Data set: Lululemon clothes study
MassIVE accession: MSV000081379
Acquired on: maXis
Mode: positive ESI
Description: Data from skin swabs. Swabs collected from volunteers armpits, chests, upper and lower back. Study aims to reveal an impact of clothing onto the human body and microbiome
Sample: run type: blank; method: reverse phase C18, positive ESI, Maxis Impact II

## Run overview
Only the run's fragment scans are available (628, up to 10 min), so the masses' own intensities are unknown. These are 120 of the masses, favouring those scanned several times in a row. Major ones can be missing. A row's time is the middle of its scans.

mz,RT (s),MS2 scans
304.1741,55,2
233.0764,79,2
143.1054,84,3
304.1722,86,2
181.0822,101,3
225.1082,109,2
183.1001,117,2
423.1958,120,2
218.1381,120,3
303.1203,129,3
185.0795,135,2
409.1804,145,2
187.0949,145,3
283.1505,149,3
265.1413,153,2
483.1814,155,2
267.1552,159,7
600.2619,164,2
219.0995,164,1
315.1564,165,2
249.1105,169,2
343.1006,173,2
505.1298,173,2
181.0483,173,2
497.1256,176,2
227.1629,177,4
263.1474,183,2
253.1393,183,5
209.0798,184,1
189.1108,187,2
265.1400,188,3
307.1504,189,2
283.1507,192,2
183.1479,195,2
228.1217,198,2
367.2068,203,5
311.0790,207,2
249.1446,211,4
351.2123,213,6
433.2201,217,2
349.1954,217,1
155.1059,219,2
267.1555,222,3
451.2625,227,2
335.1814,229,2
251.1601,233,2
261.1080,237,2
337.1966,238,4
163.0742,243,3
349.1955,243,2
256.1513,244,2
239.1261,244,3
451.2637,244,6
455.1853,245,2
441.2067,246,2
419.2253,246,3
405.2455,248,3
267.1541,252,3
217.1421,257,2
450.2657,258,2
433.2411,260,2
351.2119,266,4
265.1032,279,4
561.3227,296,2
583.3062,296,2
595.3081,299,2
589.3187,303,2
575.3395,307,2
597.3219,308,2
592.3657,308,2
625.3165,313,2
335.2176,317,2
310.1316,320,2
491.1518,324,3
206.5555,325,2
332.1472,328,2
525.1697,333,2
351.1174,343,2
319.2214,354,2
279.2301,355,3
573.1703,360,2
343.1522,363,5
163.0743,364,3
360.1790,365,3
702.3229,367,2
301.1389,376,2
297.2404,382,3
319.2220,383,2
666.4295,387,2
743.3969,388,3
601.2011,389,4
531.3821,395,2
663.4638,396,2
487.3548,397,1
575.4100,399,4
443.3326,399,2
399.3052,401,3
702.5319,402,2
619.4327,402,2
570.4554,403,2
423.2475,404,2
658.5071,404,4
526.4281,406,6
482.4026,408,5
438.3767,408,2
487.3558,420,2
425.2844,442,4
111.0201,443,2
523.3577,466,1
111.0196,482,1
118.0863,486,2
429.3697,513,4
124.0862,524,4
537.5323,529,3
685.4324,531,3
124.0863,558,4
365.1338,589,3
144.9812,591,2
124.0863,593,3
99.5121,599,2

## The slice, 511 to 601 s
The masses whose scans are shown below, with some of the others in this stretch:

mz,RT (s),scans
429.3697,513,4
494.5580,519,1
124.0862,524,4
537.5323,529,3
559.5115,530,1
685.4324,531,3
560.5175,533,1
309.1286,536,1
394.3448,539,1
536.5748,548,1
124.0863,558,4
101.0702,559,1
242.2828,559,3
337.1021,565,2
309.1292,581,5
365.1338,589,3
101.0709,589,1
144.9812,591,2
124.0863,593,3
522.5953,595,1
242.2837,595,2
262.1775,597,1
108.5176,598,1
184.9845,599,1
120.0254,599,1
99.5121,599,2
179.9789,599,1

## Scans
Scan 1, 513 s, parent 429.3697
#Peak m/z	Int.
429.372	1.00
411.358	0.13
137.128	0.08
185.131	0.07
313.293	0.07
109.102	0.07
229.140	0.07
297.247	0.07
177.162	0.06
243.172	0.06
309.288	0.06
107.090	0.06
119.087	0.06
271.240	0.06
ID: Best ion formula, uncertain: C29H49O2+. A better scan would help confirm this.

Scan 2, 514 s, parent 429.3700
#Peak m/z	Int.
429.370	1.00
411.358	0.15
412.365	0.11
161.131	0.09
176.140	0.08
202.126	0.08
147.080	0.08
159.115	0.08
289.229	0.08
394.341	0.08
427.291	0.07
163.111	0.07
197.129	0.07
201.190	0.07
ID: Best ion formula, uncertain: C29H49O2+. A better scan would help confirm this.

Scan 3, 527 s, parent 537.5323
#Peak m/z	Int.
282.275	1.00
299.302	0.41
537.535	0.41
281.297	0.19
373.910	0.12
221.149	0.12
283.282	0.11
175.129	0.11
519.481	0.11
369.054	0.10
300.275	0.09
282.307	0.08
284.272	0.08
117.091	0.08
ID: Best ion formula, uncertain: C34H69N2O2+. Some main peaks are unassigned, so the spectrum may be mixed.

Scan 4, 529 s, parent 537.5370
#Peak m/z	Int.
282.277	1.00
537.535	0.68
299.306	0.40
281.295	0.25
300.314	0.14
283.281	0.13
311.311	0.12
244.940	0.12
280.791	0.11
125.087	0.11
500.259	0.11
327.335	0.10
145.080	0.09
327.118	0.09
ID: [M+H]+ of C34H68N2O2; a weak lead is N-[2-(hexadecanoylamino)ethyl]hexadecanamide, CCCCCCCCCCCCCCCC(=O)NCCNC(=O)CCCCCCCCCCCCCCC or something close to it. Likely class: Fatty Acyls. A better scan would help confirm this.
Peaks: 281.295 C18H37N2+; 282.277 C18H36NO+; 299.306 C18H39N2O+; 327.335 C20H43N2O+; 537.535 C34H69N2O2+ (precursor)

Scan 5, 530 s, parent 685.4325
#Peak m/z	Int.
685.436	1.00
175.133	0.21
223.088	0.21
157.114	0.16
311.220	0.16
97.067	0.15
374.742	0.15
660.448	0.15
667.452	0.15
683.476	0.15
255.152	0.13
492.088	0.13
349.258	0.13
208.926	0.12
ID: The ion is C42H63NaO4P+. Another ion of the same compound would help confirm this.

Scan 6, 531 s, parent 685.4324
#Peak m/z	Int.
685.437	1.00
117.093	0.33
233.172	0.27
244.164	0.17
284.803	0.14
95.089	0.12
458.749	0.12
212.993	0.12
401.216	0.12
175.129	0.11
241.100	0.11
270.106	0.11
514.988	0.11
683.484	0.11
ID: Best ion formula, uncertain: C42H63NaO4P+. Another ion of the same compound would help confirm this.

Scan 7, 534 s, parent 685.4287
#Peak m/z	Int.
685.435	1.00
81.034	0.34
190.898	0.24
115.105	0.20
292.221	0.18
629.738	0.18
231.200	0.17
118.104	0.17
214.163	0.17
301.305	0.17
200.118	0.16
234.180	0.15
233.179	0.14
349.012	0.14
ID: Best ion formula, uncertain: C42H63NaO4P+. Another ion of the same compound would help confirm this.

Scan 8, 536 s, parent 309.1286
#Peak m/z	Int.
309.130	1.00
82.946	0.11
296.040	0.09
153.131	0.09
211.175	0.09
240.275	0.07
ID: Best ion formula, uncertain: C14H22NaO6+. Another ion of the same compound would help confirm this.

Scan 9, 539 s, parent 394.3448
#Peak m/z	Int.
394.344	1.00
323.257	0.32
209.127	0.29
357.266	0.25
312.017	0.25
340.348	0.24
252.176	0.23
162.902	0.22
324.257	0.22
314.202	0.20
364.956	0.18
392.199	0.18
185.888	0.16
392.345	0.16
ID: Best ion formula, uncertain: C28H44N+. A better scan would help confirm this.

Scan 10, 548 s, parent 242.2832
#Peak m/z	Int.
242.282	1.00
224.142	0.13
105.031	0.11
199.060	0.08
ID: Best ion formula, uncertain: C16H36N+.

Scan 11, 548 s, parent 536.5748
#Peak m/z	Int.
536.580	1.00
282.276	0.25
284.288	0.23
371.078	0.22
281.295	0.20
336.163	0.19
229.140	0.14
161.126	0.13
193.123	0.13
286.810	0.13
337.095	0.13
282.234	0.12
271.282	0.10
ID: Best ion formula, uncertain: C36H74NO+. A better scan would help confirm this.

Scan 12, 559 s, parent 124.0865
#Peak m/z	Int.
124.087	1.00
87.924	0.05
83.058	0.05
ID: The ion is C6H10N3+. A better scan would help confirm this.

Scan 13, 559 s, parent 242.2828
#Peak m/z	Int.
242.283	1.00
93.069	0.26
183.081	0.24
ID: Best ion formula, uncertain: C16H36N+. A better scan would help confirm this.

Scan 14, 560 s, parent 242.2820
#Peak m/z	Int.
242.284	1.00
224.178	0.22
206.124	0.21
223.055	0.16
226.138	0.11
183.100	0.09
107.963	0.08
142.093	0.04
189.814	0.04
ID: Best ion formula, uncertain: C16H36N+. A better scan would help confirm this.

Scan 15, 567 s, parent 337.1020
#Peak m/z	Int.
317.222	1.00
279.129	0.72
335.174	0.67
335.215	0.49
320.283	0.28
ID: Best ion formula, uncertain: C18H18NaO5+. Another ion of the same compound would help confirm this.

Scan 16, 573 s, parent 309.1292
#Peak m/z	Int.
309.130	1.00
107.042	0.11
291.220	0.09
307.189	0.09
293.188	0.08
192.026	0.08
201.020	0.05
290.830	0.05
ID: The ion is C14H22NaO6+. Another ion of the same compound would help confirm this.

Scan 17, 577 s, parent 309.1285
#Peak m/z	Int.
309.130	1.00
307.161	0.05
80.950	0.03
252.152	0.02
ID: The ion is C14H22NaO6+. Another ion of the same compound would help confirm this.

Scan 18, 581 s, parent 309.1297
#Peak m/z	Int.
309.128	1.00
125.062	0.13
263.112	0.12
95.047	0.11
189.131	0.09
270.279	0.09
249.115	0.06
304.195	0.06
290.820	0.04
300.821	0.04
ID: The ion is C14H22NaO6+. Another ion of the same compound would help confirm this.

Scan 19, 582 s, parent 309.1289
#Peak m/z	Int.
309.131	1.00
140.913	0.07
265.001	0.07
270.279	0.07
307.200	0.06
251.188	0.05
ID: Best ion formula, uncertain: C14H22NaO6+. Another ion of the same compound would help confirm this.

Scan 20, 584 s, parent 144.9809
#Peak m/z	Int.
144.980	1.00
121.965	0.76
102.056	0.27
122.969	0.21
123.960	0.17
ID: Best ion formula, uncertain: C2H7ClO3P+. Some main peaks are unassigned, so the spectrum may be mixed.

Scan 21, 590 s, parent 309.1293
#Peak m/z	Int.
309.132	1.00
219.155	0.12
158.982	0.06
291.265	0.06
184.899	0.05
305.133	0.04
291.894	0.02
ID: Best ion formula, uncertain: C14H22NaO6+. Another ion of the same compound would help confirm this.

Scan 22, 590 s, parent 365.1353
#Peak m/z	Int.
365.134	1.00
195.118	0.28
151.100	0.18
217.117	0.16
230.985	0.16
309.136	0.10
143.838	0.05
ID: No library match. Candidate ion formulas, none certain: C17H21N2O7+ 0.09.

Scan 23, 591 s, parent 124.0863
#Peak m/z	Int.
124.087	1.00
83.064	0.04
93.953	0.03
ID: Best ion formula, uncertain: C6H10N3+.

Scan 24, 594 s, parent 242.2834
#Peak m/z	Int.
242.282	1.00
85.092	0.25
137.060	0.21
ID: Best ion formula, uncertain: C16H36N+. A better scan would help confirm this.

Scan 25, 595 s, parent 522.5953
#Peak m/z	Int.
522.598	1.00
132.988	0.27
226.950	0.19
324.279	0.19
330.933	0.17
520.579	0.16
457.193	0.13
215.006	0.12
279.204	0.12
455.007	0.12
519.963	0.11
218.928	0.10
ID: Best ion formula, uncertain: C36H76N+. A better scan would help confirm this.

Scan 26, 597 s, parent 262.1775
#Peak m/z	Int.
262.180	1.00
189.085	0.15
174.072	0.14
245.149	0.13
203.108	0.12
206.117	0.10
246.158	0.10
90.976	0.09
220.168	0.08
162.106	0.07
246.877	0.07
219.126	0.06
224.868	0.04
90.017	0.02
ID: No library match. Formula: undetermined. Mass differences fit NH3 to 245.149, C2H2O to 220.168, C4H8 to 206.117.

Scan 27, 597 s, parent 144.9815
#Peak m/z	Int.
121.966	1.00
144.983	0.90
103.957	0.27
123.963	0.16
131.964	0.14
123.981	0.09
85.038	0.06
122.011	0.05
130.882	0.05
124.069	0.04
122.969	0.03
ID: Likely inorganic or metal-containing ion.

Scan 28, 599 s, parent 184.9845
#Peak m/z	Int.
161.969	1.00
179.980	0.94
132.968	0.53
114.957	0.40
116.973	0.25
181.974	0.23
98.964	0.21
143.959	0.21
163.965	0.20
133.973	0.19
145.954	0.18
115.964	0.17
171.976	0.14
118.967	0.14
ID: Likely inorganic or metal-containing ion.

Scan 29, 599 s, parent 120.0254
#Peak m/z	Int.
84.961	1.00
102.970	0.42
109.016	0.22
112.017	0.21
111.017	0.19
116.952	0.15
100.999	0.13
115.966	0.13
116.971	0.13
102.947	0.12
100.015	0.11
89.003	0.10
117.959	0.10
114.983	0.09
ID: Likely inorganic or metal-containing ion. A better scan would help confirm this.

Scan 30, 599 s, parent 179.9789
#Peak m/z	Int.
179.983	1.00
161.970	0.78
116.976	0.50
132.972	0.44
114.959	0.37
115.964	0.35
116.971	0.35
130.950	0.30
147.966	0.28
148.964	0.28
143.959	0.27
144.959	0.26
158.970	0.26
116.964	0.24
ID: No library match. Formula: undetermined. Mass differences fit 2 H2O to 143.959, CH2O2 + H2O to 115.964.

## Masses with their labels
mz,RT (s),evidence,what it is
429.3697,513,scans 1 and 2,tentatively C29H49O2+
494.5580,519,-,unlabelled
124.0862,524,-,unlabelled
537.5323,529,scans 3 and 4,"tentatively N-[2-(hexadecanoylamino)ethyl]hexadecanamide or an isomer, C34H68N2O2 [M+H]+, usually a lab contaminant"
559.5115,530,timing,"probably [M+Na]+ of the molecule that gives 537.5323 (tentatively N-[2-(hexadecanoylamino)ethyl]hexadecanamide or an isomer), usually a lab contaminant"
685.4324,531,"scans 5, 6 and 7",probably C42H63NaO4P+
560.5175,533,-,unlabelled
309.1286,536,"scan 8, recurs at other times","tentatively C14H22NaO6+ (perhaps background, or a peak's tail)"
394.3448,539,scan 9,tentatively C28H44N+
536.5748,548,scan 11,tentatively C36H74NO+
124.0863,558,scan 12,probably C6H10N3+
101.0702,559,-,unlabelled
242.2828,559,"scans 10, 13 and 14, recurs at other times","tentatively C16H36N+ (perhaps background, or a peak's tail)"
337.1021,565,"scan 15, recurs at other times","tentatively C18H18NaO5+ (perhaps background, or a peak's tail)"
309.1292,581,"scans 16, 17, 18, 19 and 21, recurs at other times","probably C14H22NaO6+ (perhaps background, or a peak's tail)"
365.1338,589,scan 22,unlabelled
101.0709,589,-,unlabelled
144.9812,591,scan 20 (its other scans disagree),tentatively C2H7ClO3P+ (the spectrum may be mixed)
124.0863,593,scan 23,tentatively C6H10N3+
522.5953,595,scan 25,tentatively C36H76N+
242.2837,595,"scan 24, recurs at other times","tentatively C16H36N+ (perhaps background, or a peak's tail)"
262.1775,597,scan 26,unlabelled
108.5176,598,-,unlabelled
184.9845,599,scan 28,probably an inorganic or metal-containing ion
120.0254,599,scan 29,probably an inorganic or metal-containing ion
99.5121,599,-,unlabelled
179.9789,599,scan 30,unlabelled

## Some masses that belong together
- At 529 s, 2 masses probably come from one molecule, tentatively N-[2-(hexadecanoylamino)ethyl]hexadecanamide or an isomer (C34H68N2O2), usually a lab contaminant: 537.5323 [M+H]+ and 559.5115 [M+Na]+.